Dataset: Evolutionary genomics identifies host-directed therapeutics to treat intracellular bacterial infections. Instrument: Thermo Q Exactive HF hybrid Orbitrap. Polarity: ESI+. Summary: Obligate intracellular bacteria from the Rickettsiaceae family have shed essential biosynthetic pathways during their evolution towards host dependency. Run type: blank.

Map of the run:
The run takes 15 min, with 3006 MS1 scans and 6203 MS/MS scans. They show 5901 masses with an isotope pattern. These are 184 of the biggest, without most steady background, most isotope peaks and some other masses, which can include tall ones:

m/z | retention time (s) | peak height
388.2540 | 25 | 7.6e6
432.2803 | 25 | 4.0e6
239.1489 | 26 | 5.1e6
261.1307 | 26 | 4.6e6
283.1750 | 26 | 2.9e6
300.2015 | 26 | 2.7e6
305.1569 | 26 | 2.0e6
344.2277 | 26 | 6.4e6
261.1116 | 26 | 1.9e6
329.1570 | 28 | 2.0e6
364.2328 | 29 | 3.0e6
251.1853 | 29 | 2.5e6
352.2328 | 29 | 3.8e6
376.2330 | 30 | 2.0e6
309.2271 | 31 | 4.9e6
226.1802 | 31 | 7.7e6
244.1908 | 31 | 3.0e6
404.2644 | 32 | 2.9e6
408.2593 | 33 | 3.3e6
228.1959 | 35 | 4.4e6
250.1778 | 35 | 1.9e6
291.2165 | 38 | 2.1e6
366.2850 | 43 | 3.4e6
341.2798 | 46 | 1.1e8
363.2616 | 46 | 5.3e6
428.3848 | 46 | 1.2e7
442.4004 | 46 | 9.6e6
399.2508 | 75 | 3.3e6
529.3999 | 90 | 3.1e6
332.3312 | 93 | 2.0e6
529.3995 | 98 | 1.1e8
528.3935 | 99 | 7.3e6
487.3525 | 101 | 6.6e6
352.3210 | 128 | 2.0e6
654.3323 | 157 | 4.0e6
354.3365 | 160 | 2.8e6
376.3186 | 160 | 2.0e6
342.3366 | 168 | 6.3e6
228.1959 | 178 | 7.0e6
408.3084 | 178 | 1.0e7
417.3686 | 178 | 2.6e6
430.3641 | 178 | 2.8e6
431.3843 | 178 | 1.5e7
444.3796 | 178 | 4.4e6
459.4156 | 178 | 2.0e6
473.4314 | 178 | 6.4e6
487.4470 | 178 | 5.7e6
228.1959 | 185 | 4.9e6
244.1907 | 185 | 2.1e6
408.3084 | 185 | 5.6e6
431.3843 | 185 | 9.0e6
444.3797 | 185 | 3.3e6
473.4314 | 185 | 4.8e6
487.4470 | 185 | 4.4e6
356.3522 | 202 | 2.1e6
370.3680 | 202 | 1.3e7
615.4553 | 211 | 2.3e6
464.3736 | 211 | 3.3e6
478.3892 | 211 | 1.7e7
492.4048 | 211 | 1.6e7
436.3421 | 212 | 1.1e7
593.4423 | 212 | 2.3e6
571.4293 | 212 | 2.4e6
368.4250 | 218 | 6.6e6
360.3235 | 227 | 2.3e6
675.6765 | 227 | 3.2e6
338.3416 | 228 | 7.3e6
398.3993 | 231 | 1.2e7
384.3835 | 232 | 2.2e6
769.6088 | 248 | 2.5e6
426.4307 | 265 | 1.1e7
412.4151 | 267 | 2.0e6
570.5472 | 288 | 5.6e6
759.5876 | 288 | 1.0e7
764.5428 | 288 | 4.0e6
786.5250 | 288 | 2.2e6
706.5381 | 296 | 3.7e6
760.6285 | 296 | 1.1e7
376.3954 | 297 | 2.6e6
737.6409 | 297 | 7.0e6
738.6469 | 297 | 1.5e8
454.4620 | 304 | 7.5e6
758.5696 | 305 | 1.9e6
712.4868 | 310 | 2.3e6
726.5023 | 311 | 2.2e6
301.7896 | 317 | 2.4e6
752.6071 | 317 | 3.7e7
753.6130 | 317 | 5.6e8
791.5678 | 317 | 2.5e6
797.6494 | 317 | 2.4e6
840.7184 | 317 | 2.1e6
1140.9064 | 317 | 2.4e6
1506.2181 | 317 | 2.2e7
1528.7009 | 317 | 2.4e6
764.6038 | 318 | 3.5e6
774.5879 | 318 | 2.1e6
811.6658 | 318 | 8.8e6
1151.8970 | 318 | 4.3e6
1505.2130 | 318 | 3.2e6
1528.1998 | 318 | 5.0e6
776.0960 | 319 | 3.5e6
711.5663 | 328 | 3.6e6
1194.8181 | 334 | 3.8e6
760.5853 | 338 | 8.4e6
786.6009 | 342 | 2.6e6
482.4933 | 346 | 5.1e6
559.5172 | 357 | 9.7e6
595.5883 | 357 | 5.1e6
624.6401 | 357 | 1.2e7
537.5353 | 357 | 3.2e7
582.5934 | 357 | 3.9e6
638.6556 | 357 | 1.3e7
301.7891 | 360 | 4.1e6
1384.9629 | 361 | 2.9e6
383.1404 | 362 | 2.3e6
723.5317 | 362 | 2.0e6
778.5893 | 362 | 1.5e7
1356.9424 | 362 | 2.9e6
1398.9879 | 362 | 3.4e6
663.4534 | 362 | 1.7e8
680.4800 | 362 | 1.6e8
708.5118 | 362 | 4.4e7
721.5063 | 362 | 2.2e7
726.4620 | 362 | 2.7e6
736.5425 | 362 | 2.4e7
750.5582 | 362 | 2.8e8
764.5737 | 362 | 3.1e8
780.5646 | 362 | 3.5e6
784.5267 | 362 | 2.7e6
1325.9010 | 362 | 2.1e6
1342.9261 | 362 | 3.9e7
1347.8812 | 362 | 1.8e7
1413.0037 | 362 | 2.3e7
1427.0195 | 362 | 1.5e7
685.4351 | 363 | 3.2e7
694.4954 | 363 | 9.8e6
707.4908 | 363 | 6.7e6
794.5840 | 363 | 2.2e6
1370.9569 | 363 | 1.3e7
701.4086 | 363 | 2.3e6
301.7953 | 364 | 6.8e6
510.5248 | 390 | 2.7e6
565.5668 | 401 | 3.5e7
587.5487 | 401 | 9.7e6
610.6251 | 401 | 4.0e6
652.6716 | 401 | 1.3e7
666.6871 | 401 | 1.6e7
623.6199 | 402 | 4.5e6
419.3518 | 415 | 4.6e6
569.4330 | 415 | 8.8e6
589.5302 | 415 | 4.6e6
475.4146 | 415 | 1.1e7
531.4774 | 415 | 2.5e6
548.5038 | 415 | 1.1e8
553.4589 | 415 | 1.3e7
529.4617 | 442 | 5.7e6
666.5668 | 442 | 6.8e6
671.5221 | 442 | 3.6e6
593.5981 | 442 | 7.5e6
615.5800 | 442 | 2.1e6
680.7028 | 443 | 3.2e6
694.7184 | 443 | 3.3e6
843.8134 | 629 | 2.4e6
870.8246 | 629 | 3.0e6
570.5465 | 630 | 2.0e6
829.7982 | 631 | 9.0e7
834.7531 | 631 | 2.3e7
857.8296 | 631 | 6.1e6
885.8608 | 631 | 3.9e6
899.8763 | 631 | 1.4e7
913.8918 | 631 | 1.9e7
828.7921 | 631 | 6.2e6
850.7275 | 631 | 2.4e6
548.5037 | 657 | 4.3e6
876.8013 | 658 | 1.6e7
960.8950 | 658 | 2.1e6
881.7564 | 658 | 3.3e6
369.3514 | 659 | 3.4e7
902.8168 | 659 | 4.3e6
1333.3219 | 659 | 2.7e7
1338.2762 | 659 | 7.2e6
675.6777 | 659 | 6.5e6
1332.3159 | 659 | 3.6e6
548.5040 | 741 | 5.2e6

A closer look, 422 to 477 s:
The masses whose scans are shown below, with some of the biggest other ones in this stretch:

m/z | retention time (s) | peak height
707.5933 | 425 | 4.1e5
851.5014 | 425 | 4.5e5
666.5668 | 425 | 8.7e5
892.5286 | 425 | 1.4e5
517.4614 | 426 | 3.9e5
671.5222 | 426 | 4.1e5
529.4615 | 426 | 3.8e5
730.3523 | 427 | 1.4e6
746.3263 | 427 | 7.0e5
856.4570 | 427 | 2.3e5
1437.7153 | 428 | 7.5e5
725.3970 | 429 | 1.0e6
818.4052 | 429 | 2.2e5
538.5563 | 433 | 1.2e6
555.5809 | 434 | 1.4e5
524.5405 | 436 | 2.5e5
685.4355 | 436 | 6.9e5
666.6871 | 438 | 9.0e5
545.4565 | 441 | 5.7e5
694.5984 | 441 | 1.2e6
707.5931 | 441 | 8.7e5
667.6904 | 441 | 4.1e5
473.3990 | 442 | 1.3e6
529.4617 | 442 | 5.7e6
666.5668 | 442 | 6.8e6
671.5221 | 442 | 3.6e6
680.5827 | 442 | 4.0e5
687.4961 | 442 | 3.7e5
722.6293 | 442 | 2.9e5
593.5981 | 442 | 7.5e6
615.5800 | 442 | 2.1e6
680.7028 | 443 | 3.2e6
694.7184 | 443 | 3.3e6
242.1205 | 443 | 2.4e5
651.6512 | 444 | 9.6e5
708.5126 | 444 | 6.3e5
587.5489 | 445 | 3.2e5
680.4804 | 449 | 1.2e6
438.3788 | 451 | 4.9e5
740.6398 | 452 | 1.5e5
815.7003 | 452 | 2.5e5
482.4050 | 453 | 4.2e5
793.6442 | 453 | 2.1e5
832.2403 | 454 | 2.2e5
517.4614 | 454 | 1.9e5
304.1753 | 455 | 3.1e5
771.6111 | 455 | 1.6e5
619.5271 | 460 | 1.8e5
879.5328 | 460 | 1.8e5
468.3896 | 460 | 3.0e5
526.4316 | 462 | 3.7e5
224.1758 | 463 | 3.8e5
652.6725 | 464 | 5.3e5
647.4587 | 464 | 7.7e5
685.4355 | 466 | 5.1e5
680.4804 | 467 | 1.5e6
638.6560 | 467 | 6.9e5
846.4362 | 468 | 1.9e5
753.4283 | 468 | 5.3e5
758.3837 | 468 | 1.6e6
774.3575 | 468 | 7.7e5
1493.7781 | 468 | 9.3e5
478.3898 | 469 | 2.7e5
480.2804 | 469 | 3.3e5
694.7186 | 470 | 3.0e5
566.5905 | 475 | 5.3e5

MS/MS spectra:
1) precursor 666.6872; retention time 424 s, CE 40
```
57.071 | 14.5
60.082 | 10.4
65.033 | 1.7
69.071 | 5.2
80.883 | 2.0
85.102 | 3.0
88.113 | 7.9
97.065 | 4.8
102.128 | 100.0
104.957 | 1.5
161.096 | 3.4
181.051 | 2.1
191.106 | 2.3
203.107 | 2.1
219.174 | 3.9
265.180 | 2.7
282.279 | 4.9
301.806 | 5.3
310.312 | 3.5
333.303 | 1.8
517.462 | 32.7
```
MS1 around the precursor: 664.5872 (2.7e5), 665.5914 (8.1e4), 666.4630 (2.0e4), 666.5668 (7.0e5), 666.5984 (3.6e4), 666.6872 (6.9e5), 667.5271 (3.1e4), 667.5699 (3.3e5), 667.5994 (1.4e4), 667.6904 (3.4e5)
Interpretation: By mass alone: 102.128 C6H16N+, 88.113 C5H14N+, 60.082 C3H10N+. The spectrum may be mixed.

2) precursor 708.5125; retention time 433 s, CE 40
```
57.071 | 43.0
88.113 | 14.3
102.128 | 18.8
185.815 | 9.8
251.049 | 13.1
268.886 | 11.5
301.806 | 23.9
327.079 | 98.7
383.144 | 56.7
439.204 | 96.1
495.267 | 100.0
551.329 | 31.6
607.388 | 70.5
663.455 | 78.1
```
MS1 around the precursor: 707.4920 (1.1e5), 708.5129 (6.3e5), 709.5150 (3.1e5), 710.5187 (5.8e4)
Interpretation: By mass alone: 102.128 C6H16N+, 88.113 C5H14N+.

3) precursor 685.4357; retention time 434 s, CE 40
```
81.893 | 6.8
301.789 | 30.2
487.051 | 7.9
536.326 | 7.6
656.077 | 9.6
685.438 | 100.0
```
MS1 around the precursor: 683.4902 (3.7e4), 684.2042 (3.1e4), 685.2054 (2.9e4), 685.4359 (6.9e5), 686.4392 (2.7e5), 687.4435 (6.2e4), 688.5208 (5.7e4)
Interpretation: Ion formula C42H63NaO4P+; adduct and structure open. Another ion of the same compound would help confirm this.

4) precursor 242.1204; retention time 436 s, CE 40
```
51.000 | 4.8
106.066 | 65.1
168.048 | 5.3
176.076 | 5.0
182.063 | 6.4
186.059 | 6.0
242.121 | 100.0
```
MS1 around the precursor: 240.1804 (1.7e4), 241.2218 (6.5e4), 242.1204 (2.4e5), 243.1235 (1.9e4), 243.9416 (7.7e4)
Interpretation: Candidate ion formulas, none certain: C12H20NO2S+, score 0.27. By mass alone: 106.066 C7H8N+.

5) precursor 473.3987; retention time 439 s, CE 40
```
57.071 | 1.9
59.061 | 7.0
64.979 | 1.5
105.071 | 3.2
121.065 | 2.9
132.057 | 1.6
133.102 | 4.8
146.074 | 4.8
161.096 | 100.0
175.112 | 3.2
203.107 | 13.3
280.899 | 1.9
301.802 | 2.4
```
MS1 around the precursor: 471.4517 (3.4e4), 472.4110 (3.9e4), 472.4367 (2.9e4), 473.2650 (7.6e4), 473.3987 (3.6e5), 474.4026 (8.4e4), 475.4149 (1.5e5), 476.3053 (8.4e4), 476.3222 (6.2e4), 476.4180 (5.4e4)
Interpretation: Fragment formulas: 203.107 C13H15O2+, 161.096 C11H13O+. Best ion formula, uncertain: C31H53O3+.

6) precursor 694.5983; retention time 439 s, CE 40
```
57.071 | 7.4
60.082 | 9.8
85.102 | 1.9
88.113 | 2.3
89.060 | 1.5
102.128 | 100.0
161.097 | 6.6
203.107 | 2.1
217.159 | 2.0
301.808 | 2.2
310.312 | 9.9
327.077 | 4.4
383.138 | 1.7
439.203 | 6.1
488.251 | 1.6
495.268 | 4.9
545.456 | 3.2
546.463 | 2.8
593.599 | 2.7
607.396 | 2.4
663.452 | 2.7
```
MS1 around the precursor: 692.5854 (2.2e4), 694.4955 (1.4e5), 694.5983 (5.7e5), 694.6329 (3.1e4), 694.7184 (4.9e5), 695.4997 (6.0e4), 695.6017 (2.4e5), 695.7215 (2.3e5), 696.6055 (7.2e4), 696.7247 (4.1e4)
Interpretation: By mass alone: 161.097 C11H13O+, 102.128 C6H16N+. The spectrum may be mixed.

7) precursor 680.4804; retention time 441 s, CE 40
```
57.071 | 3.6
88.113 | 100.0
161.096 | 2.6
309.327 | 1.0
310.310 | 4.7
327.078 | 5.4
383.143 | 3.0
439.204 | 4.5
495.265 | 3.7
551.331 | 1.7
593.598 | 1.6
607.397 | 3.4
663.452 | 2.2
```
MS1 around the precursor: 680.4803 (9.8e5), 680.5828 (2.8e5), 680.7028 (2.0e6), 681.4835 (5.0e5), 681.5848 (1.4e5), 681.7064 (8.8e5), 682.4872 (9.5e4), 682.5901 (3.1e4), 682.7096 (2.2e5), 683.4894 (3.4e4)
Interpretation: Ion formula C42H67NO4P+; adduct and structure open. Another ion of the same compound would help confirm this.

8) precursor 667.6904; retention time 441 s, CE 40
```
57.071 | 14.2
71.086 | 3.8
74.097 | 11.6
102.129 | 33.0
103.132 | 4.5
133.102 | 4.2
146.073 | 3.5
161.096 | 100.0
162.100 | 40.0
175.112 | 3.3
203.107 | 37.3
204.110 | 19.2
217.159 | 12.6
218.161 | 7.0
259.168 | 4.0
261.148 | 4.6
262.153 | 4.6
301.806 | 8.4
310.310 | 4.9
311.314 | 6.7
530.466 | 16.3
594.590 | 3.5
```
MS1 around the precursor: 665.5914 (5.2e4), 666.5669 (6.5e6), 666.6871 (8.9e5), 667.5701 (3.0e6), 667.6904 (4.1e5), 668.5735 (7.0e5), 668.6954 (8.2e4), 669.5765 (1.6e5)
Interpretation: By mass alone: 102.129 C6H16N+, 74.097 C4H12N+. The spectrum may be mixed.

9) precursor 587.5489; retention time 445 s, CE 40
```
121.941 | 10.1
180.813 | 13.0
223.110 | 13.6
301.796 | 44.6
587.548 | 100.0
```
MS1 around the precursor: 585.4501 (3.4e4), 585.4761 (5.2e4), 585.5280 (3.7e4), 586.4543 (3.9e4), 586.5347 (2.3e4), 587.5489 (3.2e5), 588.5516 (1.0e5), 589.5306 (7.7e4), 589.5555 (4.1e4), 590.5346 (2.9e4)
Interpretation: Likely inorganic or metal-containing ion.

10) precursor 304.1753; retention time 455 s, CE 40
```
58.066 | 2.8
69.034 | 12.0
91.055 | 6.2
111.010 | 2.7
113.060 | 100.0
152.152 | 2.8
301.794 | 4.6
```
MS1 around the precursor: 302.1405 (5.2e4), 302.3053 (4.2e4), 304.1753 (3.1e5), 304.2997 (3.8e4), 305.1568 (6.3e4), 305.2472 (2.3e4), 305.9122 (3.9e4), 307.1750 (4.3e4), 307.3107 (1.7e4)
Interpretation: Fragments: 113.060 C6H9O2+, 91.055 C7H7+, 69.034 C4H5O+. Likely C=C(C)C(=O)OCCOCCOCCOC(=O)C(=C)C (C14H22O6, [M+NH4]+).
Ranked candidates for C14H22O6 [M+NH4]+: C=C(C)C(=O)OCCOCCOCCOC(=O)C(=C)C: 75%; none of these: 25%

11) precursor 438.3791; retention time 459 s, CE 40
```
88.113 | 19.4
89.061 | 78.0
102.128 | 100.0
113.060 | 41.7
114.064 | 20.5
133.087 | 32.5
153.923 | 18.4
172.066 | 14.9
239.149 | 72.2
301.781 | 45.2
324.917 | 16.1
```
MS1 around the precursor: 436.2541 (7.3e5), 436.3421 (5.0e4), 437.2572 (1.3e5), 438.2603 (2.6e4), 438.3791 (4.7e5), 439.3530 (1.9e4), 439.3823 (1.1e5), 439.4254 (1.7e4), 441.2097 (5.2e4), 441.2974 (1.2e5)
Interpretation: Ion formula C23H52NO6+; adduct and structure open.

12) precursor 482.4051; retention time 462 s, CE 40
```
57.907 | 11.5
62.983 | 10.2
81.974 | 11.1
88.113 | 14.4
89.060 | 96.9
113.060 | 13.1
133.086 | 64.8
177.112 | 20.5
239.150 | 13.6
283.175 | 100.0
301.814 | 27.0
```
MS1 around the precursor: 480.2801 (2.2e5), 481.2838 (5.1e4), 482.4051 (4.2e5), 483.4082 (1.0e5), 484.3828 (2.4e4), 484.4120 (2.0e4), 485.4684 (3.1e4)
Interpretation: C25H56NO7+; most likely C25H52O7 as [M+NH4]+. No structure assigned. This scan alone may not settle the call.
Ranked candidates for C25H52O7 [M+NH4]+: CCCCCCCCCCCCCOCCOCCOCCOCCOCCOCCO: 45%; none of these: 55%

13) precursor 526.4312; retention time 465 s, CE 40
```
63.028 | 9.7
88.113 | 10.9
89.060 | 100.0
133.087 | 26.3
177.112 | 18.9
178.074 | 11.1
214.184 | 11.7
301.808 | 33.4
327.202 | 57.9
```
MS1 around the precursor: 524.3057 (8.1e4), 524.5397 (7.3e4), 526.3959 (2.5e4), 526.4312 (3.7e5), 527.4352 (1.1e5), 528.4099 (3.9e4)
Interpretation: C27H60NO8+; most likely C27H56O8 as [M+NH4]+. No structure assigned.
Ranked candidates for C27H56O8 [M+NH4]+: CCCCCCCCCCCCCOCCOCCOCCOCCOCCOCCOCCO: 26%; CCCCCCCCCCCC(C)OCCOCCOCCOCCOCCOCCOCCO (in silico): 6%; none of these: 68%

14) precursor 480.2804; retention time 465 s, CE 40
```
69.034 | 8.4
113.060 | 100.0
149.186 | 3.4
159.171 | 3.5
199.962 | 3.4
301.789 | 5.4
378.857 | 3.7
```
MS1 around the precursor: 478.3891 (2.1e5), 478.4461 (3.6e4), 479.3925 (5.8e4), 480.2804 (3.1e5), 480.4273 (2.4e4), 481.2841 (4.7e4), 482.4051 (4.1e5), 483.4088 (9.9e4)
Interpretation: Tentatively C=C(C)C(=O)OCCOCCOCCOCCOCCOCCOCCOC(=O)C(=C)C (C22H38O10, [M+NH4]+).
Ranked candidates for C22H38O10 [M+NH4]+: C=C(C)C(=O)OCCOCCOCCOCCOCCOCCOCCOC(=O)C(=C)C: 55%; none of these: 45%

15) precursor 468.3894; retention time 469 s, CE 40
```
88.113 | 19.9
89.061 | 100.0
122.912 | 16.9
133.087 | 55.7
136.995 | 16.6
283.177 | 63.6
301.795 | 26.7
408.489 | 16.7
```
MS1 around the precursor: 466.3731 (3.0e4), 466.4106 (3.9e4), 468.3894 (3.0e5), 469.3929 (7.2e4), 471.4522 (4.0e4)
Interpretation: C24H54NO7+; most likely C24H50O7 as [M+NH4]+. No structure assigned.
Ranked candidates for C24H50O7 [M+NH4]+: Hexaethylene glycol monododecyl ether, CCCCCCCCCCCCOCCOCCOCCOCCOCCOCCO: 14%; CCCCCCCCCCC(C)OCCOCCOCCOCCOCCOCCO (in silico): 10%; CC(C)CC(C)CC(CC(C)C)OCCOCCOCCOCCOCCOCCO: 5%; none of these: 71%

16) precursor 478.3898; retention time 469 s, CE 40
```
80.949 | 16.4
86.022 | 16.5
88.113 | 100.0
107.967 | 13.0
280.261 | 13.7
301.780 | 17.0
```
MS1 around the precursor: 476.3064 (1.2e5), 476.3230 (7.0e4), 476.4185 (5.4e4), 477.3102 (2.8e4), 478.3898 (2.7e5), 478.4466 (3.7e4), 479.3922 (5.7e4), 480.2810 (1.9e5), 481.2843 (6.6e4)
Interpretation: Candidate ion formulas, none certain: C29H52NO4+, score 0.24. By mass alone: 88.113 C5H14N+.

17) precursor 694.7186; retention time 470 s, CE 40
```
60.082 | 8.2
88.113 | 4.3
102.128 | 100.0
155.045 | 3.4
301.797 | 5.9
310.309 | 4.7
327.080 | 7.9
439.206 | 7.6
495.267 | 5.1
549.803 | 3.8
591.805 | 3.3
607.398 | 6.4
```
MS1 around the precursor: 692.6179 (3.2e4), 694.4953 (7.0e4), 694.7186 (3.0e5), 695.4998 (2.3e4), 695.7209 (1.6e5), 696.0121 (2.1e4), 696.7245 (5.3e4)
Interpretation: Candidate ion formulas, none certain: C44H92N3O2+, score 0.11. By mass alone: 102.128 C6H16N+.

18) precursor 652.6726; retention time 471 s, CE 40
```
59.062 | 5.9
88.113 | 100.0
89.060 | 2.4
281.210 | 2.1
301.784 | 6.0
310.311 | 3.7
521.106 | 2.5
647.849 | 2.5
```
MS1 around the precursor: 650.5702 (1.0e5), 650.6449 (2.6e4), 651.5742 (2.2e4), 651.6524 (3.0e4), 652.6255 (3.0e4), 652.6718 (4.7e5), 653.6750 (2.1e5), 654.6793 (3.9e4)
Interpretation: Candidate ion formulas, none certain: C41H86N3O2+, score 0.15. By mass alone: 88.113 C5H14N+.

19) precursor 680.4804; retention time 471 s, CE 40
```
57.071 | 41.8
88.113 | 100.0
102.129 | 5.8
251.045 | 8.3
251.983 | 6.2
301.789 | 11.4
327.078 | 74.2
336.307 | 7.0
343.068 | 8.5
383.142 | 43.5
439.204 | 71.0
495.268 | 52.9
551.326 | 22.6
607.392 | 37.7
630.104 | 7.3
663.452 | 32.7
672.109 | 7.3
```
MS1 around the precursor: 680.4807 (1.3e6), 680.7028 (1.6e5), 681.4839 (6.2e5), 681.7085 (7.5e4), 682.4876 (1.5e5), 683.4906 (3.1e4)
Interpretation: Best ion formula, uncertain: C42H67NO4P+.

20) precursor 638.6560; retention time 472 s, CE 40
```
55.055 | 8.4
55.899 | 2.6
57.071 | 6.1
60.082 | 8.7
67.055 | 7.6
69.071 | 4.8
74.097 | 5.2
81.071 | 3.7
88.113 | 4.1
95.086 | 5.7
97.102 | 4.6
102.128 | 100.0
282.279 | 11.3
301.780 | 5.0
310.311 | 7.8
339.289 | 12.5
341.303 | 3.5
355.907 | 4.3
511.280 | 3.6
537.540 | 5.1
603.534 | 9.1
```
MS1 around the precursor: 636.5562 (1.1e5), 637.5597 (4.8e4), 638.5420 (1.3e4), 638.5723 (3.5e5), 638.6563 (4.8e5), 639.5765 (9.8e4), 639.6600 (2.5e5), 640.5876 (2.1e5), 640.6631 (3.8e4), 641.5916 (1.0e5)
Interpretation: By mass alone: 102.128 C6H16N+, 95.086 C7H11+.

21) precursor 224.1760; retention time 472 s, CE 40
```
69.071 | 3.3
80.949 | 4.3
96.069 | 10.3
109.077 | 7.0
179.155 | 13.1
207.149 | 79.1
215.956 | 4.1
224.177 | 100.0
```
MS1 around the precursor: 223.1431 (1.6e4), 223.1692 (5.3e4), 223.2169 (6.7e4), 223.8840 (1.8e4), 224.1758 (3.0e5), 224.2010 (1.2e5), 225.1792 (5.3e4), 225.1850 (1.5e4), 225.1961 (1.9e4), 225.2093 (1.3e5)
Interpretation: Assigned ions: 179.155 C11H19N2+, 109.077 C6H9N2+, 69.071 C5H9+. Ion formula C12H22N3O+; adduct and structure open.

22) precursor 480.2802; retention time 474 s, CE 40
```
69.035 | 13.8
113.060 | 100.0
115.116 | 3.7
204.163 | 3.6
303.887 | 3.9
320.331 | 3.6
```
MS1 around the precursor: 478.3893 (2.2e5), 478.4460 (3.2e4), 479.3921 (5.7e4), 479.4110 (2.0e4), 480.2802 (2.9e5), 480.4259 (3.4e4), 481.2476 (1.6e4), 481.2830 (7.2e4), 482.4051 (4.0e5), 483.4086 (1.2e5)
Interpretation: Assigned ions: 113.060 C6H9O2+, 69.035 C4H5O+. Best ion formula, uncertain: C22H42NO10+.
Ranked candidates for C22H38O10 [M+NH4]+: C=C(C)C(=O)OCCOCCOCCOCCOCCOCCOCCOC(=O)C(=C)C: 20%; CCC1CC(O)C(OC2CC(O)C(OC3CC(O)C(OC(C)=O)C(C)O3)C(C)O2)C(C)O1: 5%; C=C(C)C(=O)OCCOC(C)OCCOCCOCCOC(C)OCCOC(=O)C(=C)C: 4%; none of these: 71%

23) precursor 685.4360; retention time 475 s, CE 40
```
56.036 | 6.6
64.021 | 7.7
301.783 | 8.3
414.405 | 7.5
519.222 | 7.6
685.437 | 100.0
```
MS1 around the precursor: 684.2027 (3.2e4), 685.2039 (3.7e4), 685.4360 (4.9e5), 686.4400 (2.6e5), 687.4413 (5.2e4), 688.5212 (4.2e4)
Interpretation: Ion formula C42H63NaO4P+; adduct and structure open. Another ion of the same compound would help confirm this.

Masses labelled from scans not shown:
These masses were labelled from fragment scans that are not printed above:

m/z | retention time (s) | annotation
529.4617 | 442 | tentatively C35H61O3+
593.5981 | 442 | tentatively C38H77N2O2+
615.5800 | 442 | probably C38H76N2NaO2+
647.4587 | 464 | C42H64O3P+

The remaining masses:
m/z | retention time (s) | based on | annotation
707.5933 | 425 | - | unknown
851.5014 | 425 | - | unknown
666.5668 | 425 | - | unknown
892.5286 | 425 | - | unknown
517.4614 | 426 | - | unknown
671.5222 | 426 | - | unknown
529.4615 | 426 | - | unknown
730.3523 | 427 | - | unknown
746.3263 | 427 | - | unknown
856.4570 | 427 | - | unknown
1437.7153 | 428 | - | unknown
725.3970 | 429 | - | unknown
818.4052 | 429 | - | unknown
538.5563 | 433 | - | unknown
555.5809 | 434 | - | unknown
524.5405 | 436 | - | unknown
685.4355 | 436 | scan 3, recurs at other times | probably C42H63NaO4P+ (perhaps background, or a peak's tail)
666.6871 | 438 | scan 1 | unknown
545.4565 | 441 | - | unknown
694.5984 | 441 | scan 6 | unknown
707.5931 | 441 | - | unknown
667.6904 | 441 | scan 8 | unknown
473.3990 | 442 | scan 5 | tentatively C31H53O3+
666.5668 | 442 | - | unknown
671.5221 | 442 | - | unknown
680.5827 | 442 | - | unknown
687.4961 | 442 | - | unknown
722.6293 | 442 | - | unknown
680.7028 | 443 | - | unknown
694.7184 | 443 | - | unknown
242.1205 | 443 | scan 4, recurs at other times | unknown (perhaps background, or a peak's tail)
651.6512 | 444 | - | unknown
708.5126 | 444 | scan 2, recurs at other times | unknown (perhaps background, or a peak's tail)
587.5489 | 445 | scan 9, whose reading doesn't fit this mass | unknown
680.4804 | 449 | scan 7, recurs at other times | probably C42H67NO4P+ (perhaps background, or a peak's tail)
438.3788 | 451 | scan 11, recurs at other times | C23H52NO6+ (perhaps background, or a peak's tail)
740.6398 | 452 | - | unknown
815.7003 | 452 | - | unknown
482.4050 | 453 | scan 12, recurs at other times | probably C25H52O7 [M+NH4]+ (perhaps background, or a peak's tail)
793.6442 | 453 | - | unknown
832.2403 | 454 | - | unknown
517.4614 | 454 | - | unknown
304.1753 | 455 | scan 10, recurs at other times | likely C=C(C)C(=O)OCCOCCOCCOC(=O)C(=C)C, C14H22O6 [M+NH4]+, usually a lab contaminant (perhaps background, or a peak's tail)
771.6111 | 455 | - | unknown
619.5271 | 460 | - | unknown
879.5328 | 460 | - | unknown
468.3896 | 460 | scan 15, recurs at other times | probably C24H50O7 [M+NH4]+ (perhaps background, or a peak's tail)
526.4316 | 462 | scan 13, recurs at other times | probably C27H56O8 [M+NH4]+ (perhaps background, or a peak's tail)
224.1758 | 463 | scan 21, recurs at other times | probably C12H22N3O+ (perhaps background, or a peak's tail)
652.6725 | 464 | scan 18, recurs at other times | unknown (perhaps background, or a peak's tail)
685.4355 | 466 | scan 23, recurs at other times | probably C42H63NaO4P+ (perhaps background, or a peak's tail)
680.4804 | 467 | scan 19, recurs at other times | tentatively C42H67NO4P+ (perhaps background, or a peak's tail)
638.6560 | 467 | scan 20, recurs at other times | unknown (perhaps background, or a peak's tail)
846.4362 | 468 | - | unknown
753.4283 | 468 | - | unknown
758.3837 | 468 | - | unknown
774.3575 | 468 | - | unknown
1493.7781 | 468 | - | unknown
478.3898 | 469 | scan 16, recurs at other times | unknown (perhaps background, or a peak's tail)
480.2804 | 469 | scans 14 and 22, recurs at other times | tentatively C=C(C)C(=O)OCCOCCOCCOCCOCCOCCOCCOC(=O)C(=C)C, C22H38O10 [M+NH4]+, usually a lab contaminant (perhaps background, or a peak's tail)
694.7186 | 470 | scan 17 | unknown
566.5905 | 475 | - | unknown